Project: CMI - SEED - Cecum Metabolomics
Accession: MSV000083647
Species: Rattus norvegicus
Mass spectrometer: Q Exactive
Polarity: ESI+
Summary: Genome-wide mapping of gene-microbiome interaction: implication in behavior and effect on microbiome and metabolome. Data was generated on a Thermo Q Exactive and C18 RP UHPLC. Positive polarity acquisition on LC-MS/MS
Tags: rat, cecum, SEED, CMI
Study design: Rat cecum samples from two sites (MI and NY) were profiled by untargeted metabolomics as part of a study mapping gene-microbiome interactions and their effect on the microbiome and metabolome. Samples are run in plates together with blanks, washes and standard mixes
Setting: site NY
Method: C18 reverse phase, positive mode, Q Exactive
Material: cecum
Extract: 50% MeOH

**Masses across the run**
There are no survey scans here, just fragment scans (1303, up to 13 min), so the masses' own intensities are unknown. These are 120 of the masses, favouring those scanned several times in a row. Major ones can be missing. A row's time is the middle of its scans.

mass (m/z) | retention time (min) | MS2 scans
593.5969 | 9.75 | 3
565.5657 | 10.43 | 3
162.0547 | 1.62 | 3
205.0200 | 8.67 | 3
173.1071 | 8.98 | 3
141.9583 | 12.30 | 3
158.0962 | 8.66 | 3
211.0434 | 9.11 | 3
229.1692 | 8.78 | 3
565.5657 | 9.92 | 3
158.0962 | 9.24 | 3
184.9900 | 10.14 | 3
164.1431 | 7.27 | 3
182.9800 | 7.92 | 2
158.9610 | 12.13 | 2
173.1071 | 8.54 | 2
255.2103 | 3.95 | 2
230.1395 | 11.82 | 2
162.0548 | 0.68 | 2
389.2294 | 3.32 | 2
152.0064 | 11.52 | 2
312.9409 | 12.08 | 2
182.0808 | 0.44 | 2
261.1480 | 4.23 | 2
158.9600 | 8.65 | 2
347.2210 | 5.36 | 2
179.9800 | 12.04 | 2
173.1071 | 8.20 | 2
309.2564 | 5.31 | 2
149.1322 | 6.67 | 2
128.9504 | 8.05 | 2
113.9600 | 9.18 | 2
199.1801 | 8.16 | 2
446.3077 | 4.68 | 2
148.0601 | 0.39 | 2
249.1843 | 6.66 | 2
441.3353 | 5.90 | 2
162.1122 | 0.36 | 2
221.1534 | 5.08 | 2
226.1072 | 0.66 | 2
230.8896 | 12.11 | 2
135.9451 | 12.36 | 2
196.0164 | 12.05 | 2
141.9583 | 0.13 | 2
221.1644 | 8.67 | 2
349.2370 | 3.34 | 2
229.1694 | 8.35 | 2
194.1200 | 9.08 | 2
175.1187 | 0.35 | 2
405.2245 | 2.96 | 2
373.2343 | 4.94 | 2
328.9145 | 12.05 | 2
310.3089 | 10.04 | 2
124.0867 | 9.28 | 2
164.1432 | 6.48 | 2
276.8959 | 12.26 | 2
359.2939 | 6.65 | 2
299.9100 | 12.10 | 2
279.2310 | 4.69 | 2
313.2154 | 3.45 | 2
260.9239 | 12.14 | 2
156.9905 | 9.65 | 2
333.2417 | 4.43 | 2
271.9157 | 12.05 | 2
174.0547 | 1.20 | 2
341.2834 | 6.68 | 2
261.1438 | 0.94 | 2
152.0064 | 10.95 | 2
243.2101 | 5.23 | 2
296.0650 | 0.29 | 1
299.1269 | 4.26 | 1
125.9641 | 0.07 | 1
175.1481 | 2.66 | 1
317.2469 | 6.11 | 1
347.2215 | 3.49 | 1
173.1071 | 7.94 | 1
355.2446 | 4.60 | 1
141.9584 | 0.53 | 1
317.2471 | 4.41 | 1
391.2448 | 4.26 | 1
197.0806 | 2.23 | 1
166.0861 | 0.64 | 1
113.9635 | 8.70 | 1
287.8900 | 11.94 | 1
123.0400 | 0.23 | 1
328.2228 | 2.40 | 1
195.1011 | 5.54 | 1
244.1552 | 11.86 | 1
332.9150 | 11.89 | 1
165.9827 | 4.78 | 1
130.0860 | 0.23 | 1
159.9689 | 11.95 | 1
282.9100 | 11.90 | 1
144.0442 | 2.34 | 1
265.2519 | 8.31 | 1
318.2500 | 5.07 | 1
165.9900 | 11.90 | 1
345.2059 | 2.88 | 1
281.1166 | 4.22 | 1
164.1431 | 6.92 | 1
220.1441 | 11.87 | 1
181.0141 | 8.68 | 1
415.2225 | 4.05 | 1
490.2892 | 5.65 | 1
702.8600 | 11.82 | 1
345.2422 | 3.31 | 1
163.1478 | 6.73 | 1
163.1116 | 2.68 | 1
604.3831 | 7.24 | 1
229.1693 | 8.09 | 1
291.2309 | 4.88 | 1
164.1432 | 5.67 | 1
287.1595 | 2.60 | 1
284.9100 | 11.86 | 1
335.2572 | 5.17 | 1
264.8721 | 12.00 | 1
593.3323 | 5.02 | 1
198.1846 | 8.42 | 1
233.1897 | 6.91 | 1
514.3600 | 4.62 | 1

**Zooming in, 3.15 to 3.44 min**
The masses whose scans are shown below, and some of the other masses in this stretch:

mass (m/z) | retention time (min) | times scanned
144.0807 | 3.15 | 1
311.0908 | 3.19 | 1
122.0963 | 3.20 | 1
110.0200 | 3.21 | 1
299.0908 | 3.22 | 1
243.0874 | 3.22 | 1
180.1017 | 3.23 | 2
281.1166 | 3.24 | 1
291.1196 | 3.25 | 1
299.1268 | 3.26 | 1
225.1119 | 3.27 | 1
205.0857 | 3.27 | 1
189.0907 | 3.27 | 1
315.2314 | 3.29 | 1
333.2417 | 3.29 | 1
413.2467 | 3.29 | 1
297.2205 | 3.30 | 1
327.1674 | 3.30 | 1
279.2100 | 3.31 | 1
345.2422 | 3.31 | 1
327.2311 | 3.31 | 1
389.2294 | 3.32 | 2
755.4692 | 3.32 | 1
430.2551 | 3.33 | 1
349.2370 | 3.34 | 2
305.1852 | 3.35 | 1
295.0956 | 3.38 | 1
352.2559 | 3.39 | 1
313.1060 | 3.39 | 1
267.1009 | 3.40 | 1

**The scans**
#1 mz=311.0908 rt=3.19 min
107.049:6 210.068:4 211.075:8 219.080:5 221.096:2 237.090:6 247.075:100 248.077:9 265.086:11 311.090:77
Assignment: Likely formula C18H14O5 ([M+H]+, ion C18H15O5+). Confidence 0.97.
Fragment ions:
  107.049 = C7H7O+
  211.075 = C14H11O2+ (loss of C4H4O3)
  219.080 = C16H11O+ (loss of C2H4O4)
  237.090 = C16H13O2+ (loss of C2H2O3)
  247.075 = C17H11O2+ (loss of CH2O2 + H2O)
  265.086 = C17H13O3+ (loss of CH2O2)
  311.090 = C18H15O5+ (precursor)

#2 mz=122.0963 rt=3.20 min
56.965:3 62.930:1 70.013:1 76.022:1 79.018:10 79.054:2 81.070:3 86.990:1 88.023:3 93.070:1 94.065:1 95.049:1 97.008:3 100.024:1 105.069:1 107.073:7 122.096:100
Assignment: Likely formula C8H11N ([M+H]+, ion C8H12N+).

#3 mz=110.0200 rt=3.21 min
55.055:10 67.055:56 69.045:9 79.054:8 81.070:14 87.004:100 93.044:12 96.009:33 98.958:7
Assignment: Likely inorganic or metal-containing ion. This scan alone may not settle the call. Confidence 0.90.

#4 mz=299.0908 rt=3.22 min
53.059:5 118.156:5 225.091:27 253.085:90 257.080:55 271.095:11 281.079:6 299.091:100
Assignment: Likely formula C17H14O5 ([M+H]+, ion C17H15O5+). Confidence 0.92.
Structure candidates for C17H14O5 [M+H]+, most likely first:
  Trichoflectin, CC=CC1=CC2=CC(=O)C3(C)OC(=O)C(C(C)=O)=C3C2=CO1 0.18
  7-hydroxy-3-(4-methoxyphenyl)-7-methylisochromene-6,8-dione, COc1ccc(C2=CC3=CC(=O)C(C)(O)C(=O)C3=CO2)cc1 0.03
  other 0.79
Fragment ions:
  225.091 = C15H13O2+ (loss of C2H2O3)
  253.085 = C16H13O3+ (loss of CH2O2)
  257.080 = C15H13O4+ (loss of C2H2O)
  299.091 = C17H15O5+ (precursor)

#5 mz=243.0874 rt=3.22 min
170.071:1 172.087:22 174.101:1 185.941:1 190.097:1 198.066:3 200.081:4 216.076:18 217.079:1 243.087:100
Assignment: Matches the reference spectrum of lumichrome. Formula C12H10N4O2, ion [M+H]+, structure Cc1cc2nc3[nH]c(=O)[nH]c(=O)c3nc2cc1C. Class: Pteridines and derivatives.
Fragment ions:
  172.087 = C10H10N3+ (loss of C2HNO2)
  198.066 = C11H8N3O+ (loss of CH3NO)
  200.081 = C11H10N3O+ (loss of HNCO)
  216.076 = C11H10N3O2+ (loss of HCN)
  243.087 = C12H11N4O2+ (precursor)

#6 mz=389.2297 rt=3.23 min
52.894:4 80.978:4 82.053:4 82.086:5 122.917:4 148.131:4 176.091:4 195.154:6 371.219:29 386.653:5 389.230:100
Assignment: The ion is C21H34NaO5+. This scan alone may not settle the call.

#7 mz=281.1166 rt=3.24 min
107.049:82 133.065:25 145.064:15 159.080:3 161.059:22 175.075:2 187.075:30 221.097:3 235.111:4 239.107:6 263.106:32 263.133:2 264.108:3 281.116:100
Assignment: The ion is C18H17O3+. Confidence 1.00.
Fragment ions:
  107.049 = C7H7O+ (loss of C11H10O2)
  133.065 = C9H9O+ (loss of C9H8O2)
  145.064 = C10H9O+ (loss of C8H8O2)
  159.080 = C11H11O+ (loss of C7H6O2)
  161.059 = C10H9O2+ (loss of C8H8O)
  187.075 = C12H11O2+ (loss of C6H6O)
  235.111 = C17H15O+ (loss of CH2O2)
  239.107 = C16H15O2+ (loss of C2H2O)
  263.106 = C18H15O2+ (loss of H2O)
  281.116 = C18H17O3+ (precursor)

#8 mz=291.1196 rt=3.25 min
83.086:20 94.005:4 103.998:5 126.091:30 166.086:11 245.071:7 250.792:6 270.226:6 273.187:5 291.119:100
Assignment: Best ion formula, uncertain: C14H20NaO5+. This scan alone may not settle the call.

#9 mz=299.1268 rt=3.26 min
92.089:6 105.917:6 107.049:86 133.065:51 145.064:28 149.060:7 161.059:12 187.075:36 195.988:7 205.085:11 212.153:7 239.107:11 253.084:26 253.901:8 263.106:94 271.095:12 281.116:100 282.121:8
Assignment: Formula C18H18O4, ion [M+H]+. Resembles Enterolactone (O=C1OCC(Cc2cccc(O)c2)C1Cc1cccc(O)c1) but not peak for peak; possibly an isomer. (Lignans, neolignans and related compounds > Furanoid lignans).
Fragment ions:
  107.049 = C7H7O+ (loss of C11H12O3)
  133.065 = C9H9O+ (loss of C9H10O3)
  145.064 = C10H9O+ (loss of C8H10O3)
  149.060 = C9H9O2+ (loss of C9H10O2)
  161.059 = C10H9O2+ (loss of C8H10O2)
  187.075 = C12H11O2+ (loss of C6H8O2)
  205.085 = C12H13O3+ (loss of C6H6O)
  239.107 = C16H15O2+ (loss of C2H4O2)
  263.106 = C18H15O2+ (loss of 2 H2O)
  281.116 = C18H17O3+ (loss of H2O)

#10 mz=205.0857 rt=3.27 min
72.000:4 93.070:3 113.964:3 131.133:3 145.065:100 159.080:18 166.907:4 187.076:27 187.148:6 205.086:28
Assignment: The ion is C12H13O3+. Confidence 1.00.
Fragment ions:
  145.065 = C10H9O+ (loss of C2H4O2)
  159.080 = C11H11O+ (loss of CH2O2)
  187.076 = C12H11O2+ (loss of H2O)
  205.086 = C12H13O3+ (precursor)

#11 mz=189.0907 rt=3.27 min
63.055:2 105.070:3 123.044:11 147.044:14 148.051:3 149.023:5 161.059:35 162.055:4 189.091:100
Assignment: The ion is C12H13O2+. Confidence 0.99.
Fragment ions:
  105.070 = C8H9+ (loss of C4H4O2)
  123.044 = C7H7O2+ (loss of C5H6)
  147.044 = C9H7O2+ (loss of C3H6)
  161.059 = C10H9O2+ (loss of C2H4)
  189.091 = C12H13O2+ (precursor)

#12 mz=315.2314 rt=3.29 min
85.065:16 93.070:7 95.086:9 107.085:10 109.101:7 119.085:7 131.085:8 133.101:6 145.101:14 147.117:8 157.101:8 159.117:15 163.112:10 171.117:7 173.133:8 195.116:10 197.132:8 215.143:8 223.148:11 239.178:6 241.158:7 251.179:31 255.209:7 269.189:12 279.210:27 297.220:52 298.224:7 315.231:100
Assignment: The ion is C21H31O2+. Confidence 1.00. Class: Steroids and steroid derivatives.
Fragment ions:
  85.065 = C5H9O+
  93.070 = C7H9+
  95.086 = C7H11+
  107.085 = C8H11+
  109.101 = C8H13+
  119.085 = C9H11+ (loss of C12H20O2)
  131.085 = C10H11+ (loss of C11H20O2)
  133.101 = C10H13+ (loss of C11H18O2)
  145.101 = C11H13+ (loss of C10H18O2)
  147.117 = C11H15+ (loss of C10H16O2)
  157.101 = C12H13+ (loss of C9H18O2)
  159.117 = C12H15+ (loss of C9H16O2)
  163.112 = C11H15O+ (loss of C10H16O)
  171.117 = C13H15+ (loss of C8H16O2)
  173.133 = C13H17+ (loss of C8H14O2)
  197.132 = C15H17+ (loss of C6H14O2)
  215.143 = C15H19O+ (loss of C6H12O)
  241.158 = C17H21O+ (loss of C4H10O)
  251.179 = C19H23+
  255.209 = C19H27+ (loss of C2H4O2)
  269.189 = C19H25O+ (loss of C2H6O)
  279.210 = C21H27+ (loss of 2 H2O)
  297.220 = C21H29O+ (loss of H2O)
  315.231 = C21H31O2+ (precursor)

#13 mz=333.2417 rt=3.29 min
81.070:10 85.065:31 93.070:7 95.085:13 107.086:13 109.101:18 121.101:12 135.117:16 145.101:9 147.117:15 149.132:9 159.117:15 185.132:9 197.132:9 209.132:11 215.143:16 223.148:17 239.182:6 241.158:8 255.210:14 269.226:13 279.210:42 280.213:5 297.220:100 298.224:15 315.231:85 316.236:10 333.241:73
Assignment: C21H32O3, [M+H]+: Alfaxalone or an isomer (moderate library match). CC(=O)C1CCC2C3CCC4CC(O)CCC4(C)C3C(=O)CC12C. (Lipids and lipid-like molecules > Steroids and steroid derivatives).
Fragment ions:
  81.070 = C6H9+
  85.065 = C5H9O+
  93.070 = C7H9+
  95.085 = C7H11+
  107.086 = C8H11+
  109.101 = C8H13+
  121.101 = C9H13+
  135.117 = C10H15+ (loss of C11H18O3)
  145.101 = C11H13+ (loss of C10H20O3)
  147.117 = C11H15+ (loss of C10H18O3)
  149.132 = C11H17+ (loss of C10H16O3)
  159.117 = C12H15+ (loss of C9H18O3)
  185.132 = C14H17+ (loss of C7H16O3)
  215.143 = C15H19O+ (loss of C6H14O2)
  255.210 = C19H27+ (loss of C2H6O3)
  279.210 = C21H27+ (loss of 3 H2O)
  297.220 = C21H29O+ (loss of 2 H2O)
  315.231 = C21H31O2+ (loss of H2O)
  333.241 = C21H33O3+ (precursor)

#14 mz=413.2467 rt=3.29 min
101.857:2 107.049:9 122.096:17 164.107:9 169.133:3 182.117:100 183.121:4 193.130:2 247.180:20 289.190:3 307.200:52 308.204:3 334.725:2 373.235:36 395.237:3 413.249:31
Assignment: Fragments with one fitting formula: 164.107 C10H14NO+, 122.096 C8H12N+, 107.049 C7H7O+. Formula: undetermined. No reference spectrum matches.

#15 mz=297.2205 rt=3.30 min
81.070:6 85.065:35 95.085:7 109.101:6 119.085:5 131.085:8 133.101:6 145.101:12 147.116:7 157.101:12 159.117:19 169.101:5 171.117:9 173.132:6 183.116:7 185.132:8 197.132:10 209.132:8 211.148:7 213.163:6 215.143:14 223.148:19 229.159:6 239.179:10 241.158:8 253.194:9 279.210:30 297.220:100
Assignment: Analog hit: pregnenolone | CC(=O)C1CCC2C3CC=C4CC(O)CCC4(C)C3CCC12C | [M+H-H2O]+ | delta -2.0157 | -H2. Ion formula C21H29O+. Treat the relationship as a lead only.
Fragment ions:
  81.070 = C6H9+
  85.065 = C5H9O+
  95.085 = C7H11+
  109.101 = C8H13+ (loss of C13H16O)
  119.085 = C9H11+ (loss of C12H18O)
  131.085 = C10H11+ (loss of C11H18O)
  133.101 = C10H13+ (loss of C11H16O)
  145.101 = C11H13+ (loss of C10H16O)
  147.116 = C11H15+ (loss of C10H14O)
  157.101 = C12H13+ (loss of C9H16O)
  159.117 = C12H15+ (loss of C9H14O)
  169.101 = C13H13+ (loss of C8H16O)
  171.117 = C13H15+ (loss of C8H14O)
  173.132 = C13H17+ (loss of C8H12O)
  183.116 = C14H15+ (loss of C7H14O)
  185.132 = C14H17+ (loss of C7H12O)
  197.132 = C15H17+ (loss of C6H12O)
  209.132 = C16H17+ (loss of C5H12O)
  211.148 = C16H19+ (loss of C5H10O)
  213.163 = C16H21+ (loss of C5H8O)
  215.143 = C15H19O+ (loss of C6H10)
  223.148 = C17H19+ (loss of C4H10O)
  239.179 = C18H23+ (loss of C3H6O)
  253.194 = C19H25+ (loss of C2H4O)
  279.210 = C21H27+ (loss of H2O)
  297.220 = C21H29O+ (precursor)

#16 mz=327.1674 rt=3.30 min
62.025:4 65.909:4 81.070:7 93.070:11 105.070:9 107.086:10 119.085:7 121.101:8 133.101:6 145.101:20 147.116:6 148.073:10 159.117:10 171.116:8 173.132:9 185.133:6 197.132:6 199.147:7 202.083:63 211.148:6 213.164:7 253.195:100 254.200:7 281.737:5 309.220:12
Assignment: The ion is C17H24N2NaO3+. This scan alone may not settle the call.

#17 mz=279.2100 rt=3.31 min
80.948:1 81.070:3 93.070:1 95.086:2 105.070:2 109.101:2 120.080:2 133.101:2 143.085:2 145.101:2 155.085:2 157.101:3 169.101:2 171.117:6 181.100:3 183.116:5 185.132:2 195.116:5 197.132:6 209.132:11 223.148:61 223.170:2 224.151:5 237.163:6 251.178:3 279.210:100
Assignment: Losses from the precursor: C3H6 to 237.163, C4H8 to 223.148. Formula candidates: C21H27+ 0.85. Assuming C21H27+: assigned ions: 251.178 C19H23+, 237.163 C18H21+, 223.148 C17H19+, 209.132 C16H17+, 197.132 C15H17+, 195.116 C15H15+, 183.116 C14H15+, 181.100 C14H13+, 171.117 C13H15+, 157.101 C12H13+, 81.070 C6H9+. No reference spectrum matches.

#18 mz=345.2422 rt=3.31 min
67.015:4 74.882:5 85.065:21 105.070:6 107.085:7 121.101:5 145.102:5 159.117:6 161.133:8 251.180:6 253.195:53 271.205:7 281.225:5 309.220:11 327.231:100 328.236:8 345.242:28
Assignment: The ion is C22H33O3+. Confidence 0.99. Class: Steroids and steroid derivatives.
Fragment ions:
  85.065 = C5H9O+
  105.070 = C8H9+
  107.085 = C8H11+
  121.101 = C9H13+
  145.102 = C11H13+
  159.117 = C12H15+ (loss of C10H18O3)
  161.133 = C12H17+ (loss of C10H16O3)
  251.180 = C19H23+
  253.195 = C19H25+ (loss of C3H8O3)
  271.205 = C19H27O+ (loss of C3H6O2)
  281.225 = C21H29+ (loss of CH2O2 + H2O)
  309.220 = C22H29O+ (loss of 2 H2O)
  327.231 = C22H31O2+ (loss of H2O)
  345.242 = C22H33O3+ (precursor)

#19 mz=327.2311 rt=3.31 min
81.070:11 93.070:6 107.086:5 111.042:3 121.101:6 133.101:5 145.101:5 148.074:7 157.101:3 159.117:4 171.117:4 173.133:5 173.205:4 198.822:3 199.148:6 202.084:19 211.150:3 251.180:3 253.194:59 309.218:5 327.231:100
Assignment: The ion is C22H31O2+. Confidence 1.00.
Fragment ions:
  81.070 = C6H9+
  93.070 = C7H9+
  107.086 = C8H11+
  121.101 = C9H13+
  133.101 = C10H13+ (loss of C12H18O2)
  145.101 = C11H13+ (loss of C11H18O2)
  157.101 = C12H13+ (loss of C10H18O2)
  159.117 = C12H15+ (loss of C10H16O2)
  171.117 = C13H15+ (loss of C9H16O2)
  173.133 = C13H17+ (loss of C9H14O2)
  199.148 = C15H19+ (loss of C7H12O2)
  251.180 = C19H23+ (loss of C3H8O2)
  253.194 = C19H25+ (loss of C3H6O2)
  327.231 = C22H31O2+ (precursor)

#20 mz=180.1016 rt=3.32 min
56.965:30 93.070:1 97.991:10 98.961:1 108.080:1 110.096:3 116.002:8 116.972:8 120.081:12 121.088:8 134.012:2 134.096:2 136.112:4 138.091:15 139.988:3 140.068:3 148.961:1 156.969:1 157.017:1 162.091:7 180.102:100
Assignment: The ion is C10H14NO2+.

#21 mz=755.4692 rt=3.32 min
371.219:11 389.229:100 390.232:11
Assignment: The ion is C42H68NaO10+. Confidence 0.95. Class: Fatty Acyls.
Fragment ions:
  371.219 = C21H32NaO4+
  389.229 = C21H34NaO5+

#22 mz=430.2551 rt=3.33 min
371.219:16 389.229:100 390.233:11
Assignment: Best ion formula, uncertain: C23H37NNaO5+. This ion alone may not settle the call. Confidence 0.70.
Fragment ions:
  371.219 = C21H32NaO4+ (loss of C2H5NO)
  389.229 = C21H34NaO5+ (loss of C2H3N)

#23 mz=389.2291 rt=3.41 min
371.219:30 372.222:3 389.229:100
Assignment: [M+Na]+ of C21H34O5; best candidate, uncertain: Arbaprostil, CCCCCC(C)(O)C=CC1C(O)CC(=O)C1CC=CCCCC(=O)O. Confidence 0.65. Class: Fatty Acyls.
Structure candidates for C21H34O5 [M+Na]+, most likely first:
  Arbaprostil, CCCCCC(C)(O)C=CC1C(O)CC(=O)C1CC=CCCCC(=O)O 0.65
  Prostaglandin E2 methyl ester, CCCCCC(O)C=CC1C(O)CC(=O)C1CC=CCCCC(=O)OC 0.04
  CCCCCC(O)C=CC1C(CCCCCCC(=O)O)=C(C=O)CC1O 0.03
  other 0.28
Fragment ions:
  371.219 = C21H32NaO4+ (loss of H2O)
  389.229 = C21H34NaO5+ (precursor)

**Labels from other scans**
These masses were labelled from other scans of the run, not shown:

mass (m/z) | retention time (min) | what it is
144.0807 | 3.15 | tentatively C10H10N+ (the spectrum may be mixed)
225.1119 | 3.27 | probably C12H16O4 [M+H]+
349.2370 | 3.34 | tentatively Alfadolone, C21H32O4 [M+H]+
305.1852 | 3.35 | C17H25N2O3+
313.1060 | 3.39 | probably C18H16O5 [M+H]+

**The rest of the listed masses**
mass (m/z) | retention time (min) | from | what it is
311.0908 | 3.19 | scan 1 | probably C18H14O5 [M+H]+
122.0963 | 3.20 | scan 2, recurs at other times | probably C8H11N [M+H]+ (perhaps background, or a peak's tail)
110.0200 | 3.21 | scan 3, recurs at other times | probably an inorganic or metal-containing ion (perhaps background, or a peak's tail)
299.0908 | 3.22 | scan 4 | probably C17H14O5 [M+H]+
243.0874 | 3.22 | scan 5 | putatively lumichrome, C12H10N4O2 [M+H]+
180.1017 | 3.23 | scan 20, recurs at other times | probably C10H14NO2+ (perhaps background, or a peak's tail)
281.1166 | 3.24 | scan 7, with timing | probably [M+H-H2O]+ of the molecule that gives 299.1268 (tentatively Enterolactone or an isomer)
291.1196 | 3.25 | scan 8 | tentatively C14H20NaO5+
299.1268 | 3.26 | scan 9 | tentatively Enterolactone or an isomer, C18H18O4 [M+H]+
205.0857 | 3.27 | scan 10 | C12H13O3+
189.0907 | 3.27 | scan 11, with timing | probably [M+H-2H2O]+ of the molecule that gives 225.1119 (C12H16O4)
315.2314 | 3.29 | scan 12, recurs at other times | C21H31O2+ (perhaps background, or a peak's tail)
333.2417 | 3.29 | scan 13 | tentatively Alfaxalone or an isomer, C21H32O3 [M+H]+
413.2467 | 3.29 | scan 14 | no label
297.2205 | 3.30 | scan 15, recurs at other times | C21H29O+ (perhaps background, or a peak's tail)
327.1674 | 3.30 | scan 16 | probably C17H24N2NaO3+
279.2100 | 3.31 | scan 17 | no label
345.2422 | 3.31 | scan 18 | C22H33O3+
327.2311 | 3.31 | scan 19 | C22H31O2+
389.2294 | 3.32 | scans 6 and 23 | tentatively Arbaprostil, C21H34O5 [M+Na]+
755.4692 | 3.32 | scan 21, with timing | probably [2M+Na]+ of the molecule that gives 389.2294 (tentatively Arbaprostil)
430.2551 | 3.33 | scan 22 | tentatively C23H37NNaO5+
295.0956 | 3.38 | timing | probably [M+H-H2O]+ of the molecule that gives 313.1060 (C18H16O5)
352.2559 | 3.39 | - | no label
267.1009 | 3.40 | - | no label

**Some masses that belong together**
- At 3.26 min, 2 masses probably come from one molecule, tentatively Enterolactone or an isomer (C18H18O4): 299.1268 [M+H]+ and 281.1166 [M+H-H2O]+.
- At 3.27 min, 2 masses probably come from one molecule, C12H16O4: 225.1119 [M+H]+ and 189.0907 [M+H-2H2O]+.
- At 3.32 min, 2 masses probably come from one molecule, tentatively Arbaprostil (C21H34O5): 389.2294 [M+Na]+ and 755.4692 [2M+Na]+.
- At 3.39 min, 2 masses probably come from one molecule, C18H16O5: 313.1060 [M+H]+ and 295.0956 [M+H-H2O]+.